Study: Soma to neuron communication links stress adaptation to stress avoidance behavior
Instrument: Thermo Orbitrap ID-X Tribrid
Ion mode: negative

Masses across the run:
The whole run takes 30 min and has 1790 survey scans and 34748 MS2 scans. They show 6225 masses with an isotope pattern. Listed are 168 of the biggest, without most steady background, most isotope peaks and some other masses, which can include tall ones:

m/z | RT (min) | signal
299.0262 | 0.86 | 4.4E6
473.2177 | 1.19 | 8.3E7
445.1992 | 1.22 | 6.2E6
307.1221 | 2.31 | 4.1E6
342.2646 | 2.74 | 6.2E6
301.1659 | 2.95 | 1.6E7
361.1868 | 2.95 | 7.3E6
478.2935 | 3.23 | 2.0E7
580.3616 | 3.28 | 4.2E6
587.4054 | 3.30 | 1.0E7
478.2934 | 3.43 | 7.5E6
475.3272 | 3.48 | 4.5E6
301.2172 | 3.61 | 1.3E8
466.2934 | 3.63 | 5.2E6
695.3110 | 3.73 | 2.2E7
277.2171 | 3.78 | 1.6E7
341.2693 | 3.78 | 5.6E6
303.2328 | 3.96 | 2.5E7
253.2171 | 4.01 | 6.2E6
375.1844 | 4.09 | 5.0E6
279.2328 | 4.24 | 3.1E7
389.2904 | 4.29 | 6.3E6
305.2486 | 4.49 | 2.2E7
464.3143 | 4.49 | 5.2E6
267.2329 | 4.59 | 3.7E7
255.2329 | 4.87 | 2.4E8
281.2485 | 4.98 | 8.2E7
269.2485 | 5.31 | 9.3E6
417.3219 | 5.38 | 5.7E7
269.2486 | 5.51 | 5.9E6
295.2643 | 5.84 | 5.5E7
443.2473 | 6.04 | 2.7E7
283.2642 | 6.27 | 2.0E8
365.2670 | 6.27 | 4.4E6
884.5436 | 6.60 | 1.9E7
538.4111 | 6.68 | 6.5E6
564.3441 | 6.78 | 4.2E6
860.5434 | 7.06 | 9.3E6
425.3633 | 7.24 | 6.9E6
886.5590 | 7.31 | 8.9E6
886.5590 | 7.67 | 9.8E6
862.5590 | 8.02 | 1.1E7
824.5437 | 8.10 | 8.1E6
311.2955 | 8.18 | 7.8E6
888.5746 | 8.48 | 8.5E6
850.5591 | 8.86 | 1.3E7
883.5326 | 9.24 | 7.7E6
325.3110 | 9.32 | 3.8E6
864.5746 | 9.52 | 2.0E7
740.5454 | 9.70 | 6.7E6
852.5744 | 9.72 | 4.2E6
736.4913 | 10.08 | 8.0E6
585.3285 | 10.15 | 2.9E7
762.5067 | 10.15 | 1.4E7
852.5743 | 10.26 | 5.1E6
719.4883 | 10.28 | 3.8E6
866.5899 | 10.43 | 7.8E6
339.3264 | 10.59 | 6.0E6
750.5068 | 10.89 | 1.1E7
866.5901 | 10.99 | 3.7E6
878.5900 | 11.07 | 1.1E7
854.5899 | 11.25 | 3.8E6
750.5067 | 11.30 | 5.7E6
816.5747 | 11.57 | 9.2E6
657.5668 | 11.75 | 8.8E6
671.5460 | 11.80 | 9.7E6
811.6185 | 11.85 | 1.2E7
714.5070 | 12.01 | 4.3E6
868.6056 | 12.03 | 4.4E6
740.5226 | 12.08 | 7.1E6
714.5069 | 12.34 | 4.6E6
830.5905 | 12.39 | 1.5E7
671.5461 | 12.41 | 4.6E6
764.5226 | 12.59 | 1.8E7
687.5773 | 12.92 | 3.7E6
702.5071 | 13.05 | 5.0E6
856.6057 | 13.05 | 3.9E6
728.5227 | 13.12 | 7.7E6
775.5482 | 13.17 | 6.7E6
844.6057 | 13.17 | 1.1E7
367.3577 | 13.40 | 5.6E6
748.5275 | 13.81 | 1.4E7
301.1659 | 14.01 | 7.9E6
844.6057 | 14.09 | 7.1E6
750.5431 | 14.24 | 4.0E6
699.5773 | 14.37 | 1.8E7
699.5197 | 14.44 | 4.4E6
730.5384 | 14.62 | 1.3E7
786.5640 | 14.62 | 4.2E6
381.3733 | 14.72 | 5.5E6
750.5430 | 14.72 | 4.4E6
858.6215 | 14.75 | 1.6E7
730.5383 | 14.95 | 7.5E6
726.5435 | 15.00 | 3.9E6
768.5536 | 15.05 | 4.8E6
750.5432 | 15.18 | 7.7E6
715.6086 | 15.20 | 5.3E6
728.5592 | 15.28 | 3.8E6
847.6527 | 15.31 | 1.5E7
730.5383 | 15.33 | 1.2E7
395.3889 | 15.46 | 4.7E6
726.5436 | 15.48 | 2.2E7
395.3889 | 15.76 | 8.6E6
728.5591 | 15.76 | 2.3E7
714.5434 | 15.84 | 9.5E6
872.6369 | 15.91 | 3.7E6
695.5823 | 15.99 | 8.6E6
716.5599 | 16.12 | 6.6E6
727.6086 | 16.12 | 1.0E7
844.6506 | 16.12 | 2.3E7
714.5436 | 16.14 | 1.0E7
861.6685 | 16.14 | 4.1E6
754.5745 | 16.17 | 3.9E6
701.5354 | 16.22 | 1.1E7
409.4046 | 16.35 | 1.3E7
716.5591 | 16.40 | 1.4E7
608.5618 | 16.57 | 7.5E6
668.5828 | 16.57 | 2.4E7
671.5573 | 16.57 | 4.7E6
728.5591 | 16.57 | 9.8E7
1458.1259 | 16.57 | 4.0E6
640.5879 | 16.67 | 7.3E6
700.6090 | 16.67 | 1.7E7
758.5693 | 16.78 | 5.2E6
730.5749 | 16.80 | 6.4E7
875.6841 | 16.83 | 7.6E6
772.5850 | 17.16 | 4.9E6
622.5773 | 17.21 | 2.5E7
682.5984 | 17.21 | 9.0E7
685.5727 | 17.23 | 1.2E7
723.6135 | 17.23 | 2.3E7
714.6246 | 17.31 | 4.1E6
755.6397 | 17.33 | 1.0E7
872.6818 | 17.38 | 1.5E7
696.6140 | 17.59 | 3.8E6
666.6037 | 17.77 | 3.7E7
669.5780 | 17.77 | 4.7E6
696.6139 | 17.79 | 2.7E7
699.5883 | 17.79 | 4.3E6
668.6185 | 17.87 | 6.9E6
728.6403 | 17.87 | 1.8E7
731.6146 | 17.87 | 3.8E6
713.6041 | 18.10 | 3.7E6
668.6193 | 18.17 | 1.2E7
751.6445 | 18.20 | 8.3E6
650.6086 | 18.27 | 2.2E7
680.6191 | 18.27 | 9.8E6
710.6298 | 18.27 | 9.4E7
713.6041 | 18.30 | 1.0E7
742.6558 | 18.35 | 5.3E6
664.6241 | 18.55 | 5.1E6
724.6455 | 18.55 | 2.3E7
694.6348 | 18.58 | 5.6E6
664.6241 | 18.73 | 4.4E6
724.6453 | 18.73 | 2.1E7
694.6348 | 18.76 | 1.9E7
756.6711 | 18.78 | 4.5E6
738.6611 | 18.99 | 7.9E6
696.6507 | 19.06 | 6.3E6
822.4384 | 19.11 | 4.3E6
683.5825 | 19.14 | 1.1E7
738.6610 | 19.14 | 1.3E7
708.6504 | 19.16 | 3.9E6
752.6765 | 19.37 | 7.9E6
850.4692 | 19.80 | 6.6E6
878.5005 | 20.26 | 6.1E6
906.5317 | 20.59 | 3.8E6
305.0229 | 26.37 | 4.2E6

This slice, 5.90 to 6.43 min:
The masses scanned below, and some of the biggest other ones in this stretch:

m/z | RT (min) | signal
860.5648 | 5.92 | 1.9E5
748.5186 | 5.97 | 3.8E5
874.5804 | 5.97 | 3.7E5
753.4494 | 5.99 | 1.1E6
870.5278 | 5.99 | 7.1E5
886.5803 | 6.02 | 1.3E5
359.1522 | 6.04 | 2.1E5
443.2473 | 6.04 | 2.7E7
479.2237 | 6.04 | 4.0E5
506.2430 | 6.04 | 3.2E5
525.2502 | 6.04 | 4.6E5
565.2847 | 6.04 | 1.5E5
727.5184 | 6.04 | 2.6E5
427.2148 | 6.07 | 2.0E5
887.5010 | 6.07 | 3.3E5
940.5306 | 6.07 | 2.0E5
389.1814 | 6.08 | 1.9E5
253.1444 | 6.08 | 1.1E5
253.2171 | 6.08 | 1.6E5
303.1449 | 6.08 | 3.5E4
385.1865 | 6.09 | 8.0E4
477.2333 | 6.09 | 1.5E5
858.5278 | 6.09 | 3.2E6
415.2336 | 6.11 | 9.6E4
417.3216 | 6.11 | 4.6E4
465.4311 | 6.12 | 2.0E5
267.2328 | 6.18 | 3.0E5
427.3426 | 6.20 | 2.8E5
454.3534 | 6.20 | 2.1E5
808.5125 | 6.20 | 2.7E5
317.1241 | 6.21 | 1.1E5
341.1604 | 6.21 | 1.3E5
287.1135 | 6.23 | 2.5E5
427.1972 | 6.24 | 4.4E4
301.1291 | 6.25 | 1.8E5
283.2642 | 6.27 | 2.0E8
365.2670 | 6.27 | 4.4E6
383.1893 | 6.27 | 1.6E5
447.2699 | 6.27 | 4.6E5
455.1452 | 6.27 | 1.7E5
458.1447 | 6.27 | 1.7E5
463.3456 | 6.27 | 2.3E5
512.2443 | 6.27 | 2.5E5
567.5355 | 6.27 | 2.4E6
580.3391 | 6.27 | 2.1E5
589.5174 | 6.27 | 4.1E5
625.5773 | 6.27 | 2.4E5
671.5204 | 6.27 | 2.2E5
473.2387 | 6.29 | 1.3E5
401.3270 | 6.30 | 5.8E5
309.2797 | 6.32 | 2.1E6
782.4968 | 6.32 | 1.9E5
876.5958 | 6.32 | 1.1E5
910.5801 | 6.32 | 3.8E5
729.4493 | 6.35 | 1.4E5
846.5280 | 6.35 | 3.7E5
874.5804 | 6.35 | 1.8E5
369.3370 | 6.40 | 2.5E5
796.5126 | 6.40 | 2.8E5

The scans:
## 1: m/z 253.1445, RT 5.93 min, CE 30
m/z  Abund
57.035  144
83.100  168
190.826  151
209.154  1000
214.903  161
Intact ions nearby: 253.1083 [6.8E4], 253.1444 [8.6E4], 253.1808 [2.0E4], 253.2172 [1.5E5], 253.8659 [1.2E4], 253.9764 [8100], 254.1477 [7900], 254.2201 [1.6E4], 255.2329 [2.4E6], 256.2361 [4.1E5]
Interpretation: Composition C14H21O4-; not identified further. This scan alone may not settle the call. Confidence 0.96. The spectrum may be mixed.
Annotated peaks:
- 57.035: C3H5O-
- 209.154: C13H21O2- (loss of CO2)
Chance of each structure for C14H22O4 [M-H]-:
- C=C1C(=O)OC(CCCCCCCC)C1C(=O)O, p=0.16
- none of these, p=0.84

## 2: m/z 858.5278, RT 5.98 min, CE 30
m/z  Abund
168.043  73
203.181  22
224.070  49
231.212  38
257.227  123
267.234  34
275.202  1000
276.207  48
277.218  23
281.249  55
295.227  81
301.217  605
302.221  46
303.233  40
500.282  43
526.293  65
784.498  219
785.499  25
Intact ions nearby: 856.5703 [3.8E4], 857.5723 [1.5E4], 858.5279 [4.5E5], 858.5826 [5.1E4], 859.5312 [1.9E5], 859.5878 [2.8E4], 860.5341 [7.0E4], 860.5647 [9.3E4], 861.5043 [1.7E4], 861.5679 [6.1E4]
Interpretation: [M+CH3COO]- of PC 38:9, C46H74NO8P. Confidence 0.97.
Annotated peaks:
- 168.043: C4H11NO4P-
- 224.070: C7H15NO5P-
- 257.227: C19H29-
- 275.202: C18H27O2-
- 281.249: C18H33O2-
- 295.227: C18H31O3-
- 301.217: C20H29O2-
- 303.233: C20H31O2-
- 526.293: C27H45NO7P-

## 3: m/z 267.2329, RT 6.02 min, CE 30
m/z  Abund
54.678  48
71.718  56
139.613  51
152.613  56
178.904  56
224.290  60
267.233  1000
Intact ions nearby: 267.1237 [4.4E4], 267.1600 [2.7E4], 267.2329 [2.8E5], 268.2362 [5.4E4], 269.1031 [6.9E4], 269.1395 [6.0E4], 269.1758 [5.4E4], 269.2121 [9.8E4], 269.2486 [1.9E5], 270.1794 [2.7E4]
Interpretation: Composition C17H31O2-; not identified further. This scan alone may not settle the call.

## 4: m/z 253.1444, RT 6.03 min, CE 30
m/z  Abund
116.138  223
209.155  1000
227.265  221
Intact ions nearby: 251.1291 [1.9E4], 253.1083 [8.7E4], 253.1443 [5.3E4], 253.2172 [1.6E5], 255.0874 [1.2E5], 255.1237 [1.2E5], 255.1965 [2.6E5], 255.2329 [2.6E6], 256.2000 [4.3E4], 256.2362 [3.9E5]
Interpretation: Ion C14H21O4-, likely [M-H]- of C14H22O4; structure open. Confidence 0.83. The spectrum may be mixed.
Annotated peaks:
- 209.155: C13H21O2- (loss of CO2)
Chance of each structure for C14H22O4 [M-H]-:
- C=C1C(=O)OC(CCCCCCCC)C1C(=O)O, p=0.26
- 4-methyl-2-octyl-5-oxo-2H-furan-3-carboxylic acid, CCCCCCCCC1OC(=O)C(C)=C1C(=O)O, p=0.04
- none of these, p=0.70

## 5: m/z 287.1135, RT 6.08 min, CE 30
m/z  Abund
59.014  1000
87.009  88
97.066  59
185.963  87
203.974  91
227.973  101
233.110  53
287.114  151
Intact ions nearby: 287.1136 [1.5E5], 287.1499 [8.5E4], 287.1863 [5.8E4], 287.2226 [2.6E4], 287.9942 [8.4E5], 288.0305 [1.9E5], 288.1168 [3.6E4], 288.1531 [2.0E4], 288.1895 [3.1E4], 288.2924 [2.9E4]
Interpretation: Best ion formula, uncertain: C13H19O7-. Confidence 0.56. The spectrum may be mixed.
Annotated peaks:
- 59.014: C2H3O2-
- 87.009: C3H3O3-
- 97.066: C6H9O-
- 287.114: C13H19O7- precursor

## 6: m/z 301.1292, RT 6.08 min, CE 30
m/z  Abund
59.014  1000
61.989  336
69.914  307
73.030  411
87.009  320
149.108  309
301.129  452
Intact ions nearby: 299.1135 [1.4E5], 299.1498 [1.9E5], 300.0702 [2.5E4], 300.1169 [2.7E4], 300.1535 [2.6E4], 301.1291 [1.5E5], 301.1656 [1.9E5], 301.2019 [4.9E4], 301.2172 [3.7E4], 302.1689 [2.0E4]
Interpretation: Best ion formula, uncertain: C14H21O7-. Confidence 0.62. The spectrum may be mixed.
Annotated peaks:
- 59.014: C2H3O2-
- 73.030: C3H5O2-
- 87.009: C3H3O3-
- 301.129: C14H21O7- precursor

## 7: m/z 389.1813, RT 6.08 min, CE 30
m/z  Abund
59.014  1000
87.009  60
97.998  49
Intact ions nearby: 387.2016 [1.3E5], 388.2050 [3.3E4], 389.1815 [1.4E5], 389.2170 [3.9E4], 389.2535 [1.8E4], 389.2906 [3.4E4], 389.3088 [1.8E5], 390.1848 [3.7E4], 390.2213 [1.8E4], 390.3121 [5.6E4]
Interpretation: Best ion formula, uncertain: C18H29O9-. Confidence 0.85. The spectrum may be mixed.
Annotated peaks:
- 59.014: C2H3O2-
- 87.009: C3H3O3-

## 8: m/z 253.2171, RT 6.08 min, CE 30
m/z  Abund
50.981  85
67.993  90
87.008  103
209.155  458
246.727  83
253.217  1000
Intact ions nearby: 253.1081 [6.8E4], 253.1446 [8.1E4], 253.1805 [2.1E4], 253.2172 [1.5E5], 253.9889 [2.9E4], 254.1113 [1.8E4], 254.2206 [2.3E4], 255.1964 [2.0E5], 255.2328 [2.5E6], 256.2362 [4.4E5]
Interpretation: Best ion formula, uncertain: C16H29O2-. Confidence 0.89. The spectrum may be mixed.
Annotated peaks:
- 209.155: C13H21O2- (loss of C3H8)
- 253.217: C16H29O2- precursor

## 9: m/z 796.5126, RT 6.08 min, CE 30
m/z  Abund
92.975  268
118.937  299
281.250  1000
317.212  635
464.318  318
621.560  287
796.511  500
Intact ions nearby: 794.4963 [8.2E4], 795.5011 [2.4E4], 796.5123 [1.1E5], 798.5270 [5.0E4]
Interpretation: Best ion formula, uncertain: C43H75NO10P-.

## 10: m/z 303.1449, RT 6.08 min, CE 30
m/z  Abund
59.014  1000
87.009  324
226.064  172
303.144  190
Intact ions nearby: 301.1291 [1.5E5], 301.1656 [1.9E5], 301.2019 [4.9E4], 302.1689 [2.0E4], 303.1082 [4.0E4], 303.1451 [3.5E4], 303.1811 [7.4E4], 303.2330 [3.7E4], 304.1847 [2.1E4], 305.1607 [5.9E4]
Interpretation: Composition C14H23O7-; not identified further. This scan alone may not settle the call. Confidence 0.96. The spectrum may be mixed.
Annotated peaks:
- 59.014: C2H3O2-
- 87.009: C3H3O3-
- 303.144: C14H23O7- precursor

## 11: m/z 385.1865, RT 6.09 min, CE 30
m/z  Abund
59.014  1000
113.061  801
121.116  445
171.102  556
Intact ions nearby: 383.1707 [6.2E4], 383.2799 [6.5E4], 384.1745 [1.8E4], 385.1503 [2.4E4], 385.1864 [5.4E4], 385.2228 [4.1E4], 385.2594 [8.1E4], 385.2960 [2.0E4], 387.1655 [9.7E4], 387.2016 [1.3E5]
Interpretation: Best ion formula, uncertain: C19H29O8-. Confidence 0.64. The spectrum may be mixed.
Annotated peaks:
- 59.014: C2H3O2-
- 113.061: C6H9O2-
- 171.102: C9H15O3-

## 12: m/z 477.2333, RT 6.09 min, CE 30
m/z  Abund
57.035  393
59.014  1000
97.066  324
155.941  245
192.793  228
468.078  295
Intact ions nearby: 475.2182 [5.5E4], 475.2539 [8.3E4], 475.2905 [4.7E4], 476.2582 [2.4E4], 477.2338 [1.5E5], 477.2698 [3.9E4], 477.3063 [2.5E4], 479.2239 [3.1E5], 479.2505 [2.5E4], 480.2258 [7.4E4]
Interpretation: Best ion formula, uncertain: C22H37O11-. Confidence 0.57.
Annotated peaks:
- 57.035: C3H5O-
- 59.014: C2H3O2-
- 97.066: C6H9O-

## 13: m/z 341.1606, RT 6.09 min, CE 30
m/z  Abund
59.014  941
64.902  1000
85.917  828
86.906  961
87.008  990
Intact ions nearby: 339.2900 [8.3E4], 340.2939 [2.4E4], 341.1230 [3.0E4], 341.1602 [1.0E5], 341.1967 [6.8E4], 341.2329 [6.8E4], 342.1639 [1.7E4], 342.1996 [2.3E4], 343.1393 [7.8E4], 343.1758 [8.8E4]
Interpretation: Composition C17H25O7-; not identified further. This scan alone may not settle the call. The spectrum may be mixed.

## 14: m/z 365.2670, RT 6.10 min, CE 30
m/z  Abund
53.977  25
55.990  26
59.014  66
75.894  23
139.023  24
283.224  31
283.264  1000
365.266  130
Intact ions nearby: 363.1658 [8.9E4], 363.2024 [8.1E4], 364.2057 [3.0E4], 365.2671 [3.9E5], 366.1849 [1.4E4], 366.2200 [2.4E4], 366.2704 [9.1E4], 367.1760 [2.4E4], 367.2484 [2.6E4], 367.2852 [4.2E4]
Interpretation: Best ion formula, uncertain: C20H38NaO4-. Another ion of the same compound would help confirm this. Confidence 0.76.
Annotated peaks:
- 59.014: C2H3O2-
- 283.264: C18H35O2- (loss of C2H3NaO2)
- 365.266: C20H38NaO4- precursor

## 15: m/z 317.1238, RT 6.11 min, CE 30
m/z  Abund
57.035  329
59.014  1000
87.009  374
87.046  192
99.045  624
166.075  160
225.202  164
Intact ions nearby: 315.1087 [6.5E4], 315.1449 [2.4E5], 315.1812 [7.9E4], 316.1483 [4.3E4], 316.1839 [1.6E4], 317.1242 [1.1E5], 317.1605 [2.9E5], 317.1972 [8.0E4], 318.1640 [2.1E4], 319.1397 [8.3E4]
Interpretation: Best ion formula, uncertain: C14H21O8-. Confidence 0.57. The spectrum may be mixed.
Annotated peaks:
- 57.035: C3H5O-
- 59.014: C2H3O2-
- 87.009: C3H3O3-
- 87.046: C4H7O2-
- 99.045: C5H7O2-

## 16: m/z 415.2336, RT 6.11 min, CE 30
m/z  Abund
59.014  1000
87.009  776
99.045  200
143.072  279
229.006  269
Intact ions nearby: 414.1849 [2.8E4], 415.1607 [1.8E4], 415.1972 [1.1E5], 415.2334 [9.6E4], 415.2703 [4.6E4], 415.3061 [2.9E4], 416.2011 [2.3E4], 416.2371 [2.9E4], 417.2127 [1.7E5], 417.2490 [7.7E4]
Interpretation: Composition C21H35O8-; not identified further. This scan alone may not settle the call. Confidence 0.96. The spectrum may be mixed.
Annotated peaks:
- 59.014: C2H3O2-
- 87.009: C3H3O3-
- 99.045: C5H7O2-
- 143.072: C7H11O3-

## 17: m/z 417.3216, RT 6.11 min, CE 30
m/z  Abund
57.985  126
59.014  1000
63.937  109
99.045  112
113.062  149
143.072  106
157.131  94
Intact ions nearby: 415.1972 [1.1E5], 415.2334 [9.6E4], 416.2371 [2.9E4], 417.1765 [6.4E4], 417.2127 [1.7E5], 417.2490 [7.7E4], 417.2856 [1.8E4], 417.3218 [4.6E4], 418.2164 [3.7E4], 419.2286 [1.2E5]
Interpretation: Best ion formula, uncertain: C23H45O6-. Confidence 0.90. The spectrum may be mixed.
Annotated peaks:
- 59.014: C2H3O2-
- 99.045: C5H7O2-
- 113.062: C6H9O2-
- 143.072: C7H11O3-

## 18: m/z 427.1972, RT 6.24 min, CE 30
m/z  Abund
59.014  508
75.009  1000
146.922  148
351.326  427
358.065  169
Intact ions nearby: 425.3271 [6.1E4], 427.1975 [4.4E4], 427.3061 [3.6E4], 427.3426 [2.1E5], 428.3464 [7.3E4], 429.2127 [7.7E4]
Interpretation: Unknown. The spectrum may be mixed.

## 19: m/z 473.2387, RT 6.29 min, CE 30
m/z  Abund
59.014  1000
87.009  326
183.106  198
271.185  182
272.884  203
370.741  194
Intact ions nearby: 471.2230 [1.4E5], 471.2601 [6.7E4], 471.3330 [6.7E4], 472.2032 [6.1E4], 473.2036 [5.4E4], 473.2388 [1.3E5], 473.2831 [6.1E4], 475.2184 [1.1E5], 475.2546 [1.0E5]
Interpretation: Composition C23H37O10-; not identified further. Another ion of the same compound would help confirm this. Confidence 0.93.
Annotated peaks:
- 59.014: C2H3O2-
- 87.009: C3H3O3-

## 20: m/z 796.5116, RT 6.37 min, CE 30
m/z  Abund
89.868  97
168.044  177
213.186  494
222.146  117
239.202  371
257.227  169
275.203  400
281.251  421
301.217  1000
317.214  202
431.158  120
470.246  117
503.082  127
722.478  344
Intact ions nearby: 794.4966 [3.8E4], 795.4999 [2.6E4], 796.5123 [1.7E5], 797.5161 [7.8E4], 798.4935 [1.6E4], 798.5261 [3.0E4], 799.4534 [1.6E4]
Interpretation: Level 3: PC 33:5 | C41H72NO8P | [M+CH3COO]-.
Annotated peaks:
- 168.044: C4H11NO4P-
- 213.186: C13H25O2-
- 239.202: C15H27O2-
- 257.227: C19H29-
- 301.217: C20H29O2-
- 317.214: C23H27N-•
- 722.478: C40H69NO8P- (loss of C3H6O2)

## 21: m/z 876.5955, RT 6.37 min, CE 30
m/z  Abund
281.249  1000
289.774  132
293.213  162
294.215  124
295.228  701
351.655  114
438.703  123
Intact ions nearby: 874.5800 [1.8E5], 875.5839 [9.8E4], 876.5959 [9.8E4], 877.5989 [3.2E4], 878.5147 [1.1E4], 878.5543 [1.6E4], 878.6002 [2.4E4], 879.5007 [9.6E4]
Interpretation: A weak lead: PS 38:1, C44H84NO10P, [M+CH3COO]-. Confidence 0.55.
Annotated peaks:
- 281.249: C18H33O2-
- 295.228: C18H31O3-

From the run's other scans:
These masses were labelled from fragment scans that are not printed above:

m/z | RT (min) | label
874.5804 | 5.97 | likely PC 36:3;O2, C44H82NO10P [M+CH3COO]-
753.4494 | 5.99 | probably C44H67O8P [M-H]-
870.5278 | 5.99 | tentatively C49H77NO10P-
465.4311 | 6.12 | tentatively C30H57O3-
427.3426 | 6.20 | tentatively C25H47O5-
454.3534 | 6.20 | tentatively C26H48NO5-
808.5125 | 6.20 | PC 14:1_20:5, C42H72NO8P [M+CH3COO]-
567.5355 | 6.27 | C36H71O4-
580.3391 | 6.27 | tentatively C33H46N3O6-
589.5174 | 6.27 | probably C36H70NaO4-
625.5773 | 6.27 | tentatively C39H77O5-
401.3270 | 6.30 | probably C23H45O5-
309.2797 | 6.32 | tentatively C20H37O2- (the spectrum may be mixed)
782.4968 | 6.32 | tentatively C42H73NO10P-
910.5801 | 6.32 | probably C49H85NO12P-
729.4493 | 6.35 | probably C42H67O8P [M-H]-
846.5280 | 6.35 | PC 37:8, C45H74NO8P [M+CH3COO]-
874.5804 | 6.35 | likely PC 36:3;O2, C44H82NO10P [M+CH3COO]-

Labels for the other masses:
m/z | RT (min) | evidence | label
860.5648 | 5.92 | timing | probably [M+HCOO]- of the molecule that gives 874.5804 (likely PC 36:3;O2)
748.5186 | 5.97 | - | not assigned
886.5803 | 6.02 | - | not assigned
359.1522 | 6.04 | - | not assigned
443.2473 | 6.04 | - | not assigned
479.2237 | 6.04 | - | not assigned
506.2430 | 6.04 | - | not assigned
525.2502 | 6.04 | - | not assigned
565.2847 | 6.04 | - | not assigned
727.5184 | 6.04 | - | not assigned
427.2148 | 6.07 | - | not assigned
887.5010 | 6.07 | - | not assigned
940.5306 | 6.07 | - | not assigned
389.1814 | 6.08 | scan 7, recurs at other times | tentatively C18H29O9- (the spectrum may be mixed) (perhaps background, or a peak's tail)
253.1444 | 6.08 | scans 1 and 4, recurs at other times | probably C14H22O4 [M-H]- (the spectrum may be mixed) (perhaps background, or a peak's tail)
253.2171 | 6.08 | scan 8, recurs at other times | tentatively C16H29O2- (the spectrum may be mixed) (perhaps background, or a peak's tail)
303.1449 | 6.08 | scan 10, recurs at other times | probably C14H23O7- (the spectrum may be mixed) (perhaps background, or a peak's tail)
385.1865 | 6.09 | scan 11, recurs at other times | tentatively C19H29O8- (the spectrum may be mixed) (perhaps background, or a peak's tail)
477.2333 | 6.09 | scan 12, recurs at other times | tentatively C22H37O11- (perhaps background, or a peak's tail)
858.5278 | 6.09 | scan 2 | PC 38:9, C46H74NO8P [M+CH3COO]-
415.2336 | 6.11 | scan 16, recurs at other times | probably C21H35O8- (the spectrum may be mixed) (perhaps background, or a peak's tail)
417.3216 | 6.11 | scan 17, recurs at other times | tentatively C23H45O6- (the spectrum may be mixed) (perhaps background, or a peak's tail)
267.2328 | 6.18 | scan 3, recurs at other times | probably C17H31O2- (perhaps background, or a peak's tail)
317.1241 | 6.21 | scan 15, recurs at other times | tentatively C14H21O8- (the spectrum may be mixed) (perhaps background, or a peak's tail)
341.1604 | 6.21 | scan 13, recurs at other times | probably C17H25O7- (the spectrum may be mixed) (perhaps background, or a peak's tail)
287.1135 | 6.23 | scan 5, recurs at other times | tentatively C13H19O7- (the spectrum may be mixed) (perhaps background, or a peak's tail)
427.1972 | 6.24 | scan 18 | not assigned
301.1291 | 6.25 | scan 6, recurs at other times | tentatively C14H21O7- (the spectrum may be mixed) (perhaps background, or a peak's tail)
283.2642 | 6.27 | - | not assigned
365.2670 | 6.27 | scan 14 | tentatively C20H38NaO4-
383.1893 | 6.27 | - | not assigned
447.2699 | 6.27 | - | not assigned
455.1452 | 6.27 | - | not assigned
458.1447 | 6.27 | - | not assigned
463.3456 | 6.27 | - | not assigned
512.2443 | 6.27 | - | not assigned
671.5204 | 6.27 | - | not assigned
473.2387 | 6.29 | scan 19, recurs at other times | probably C23H37O10- (perhaps background, or a peak's tail)
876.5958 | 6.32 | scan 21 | tentatively PS 38:1, C44H84NO10P [M+CH3COO]-
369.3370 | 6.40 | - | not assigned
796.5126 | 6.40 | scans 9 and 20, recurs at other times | PC 33:5, C41H72NO8P [M+CH3COO]- (perhaps background, or a peak's tail)

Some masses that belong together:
- At 5.97 min, 2 masses probably come from one molecule, likely PC 36:3;O2 (C44H82NO10P): 874.5804 [M+CH3COO]- and 860.5648 [M+HCOO]-.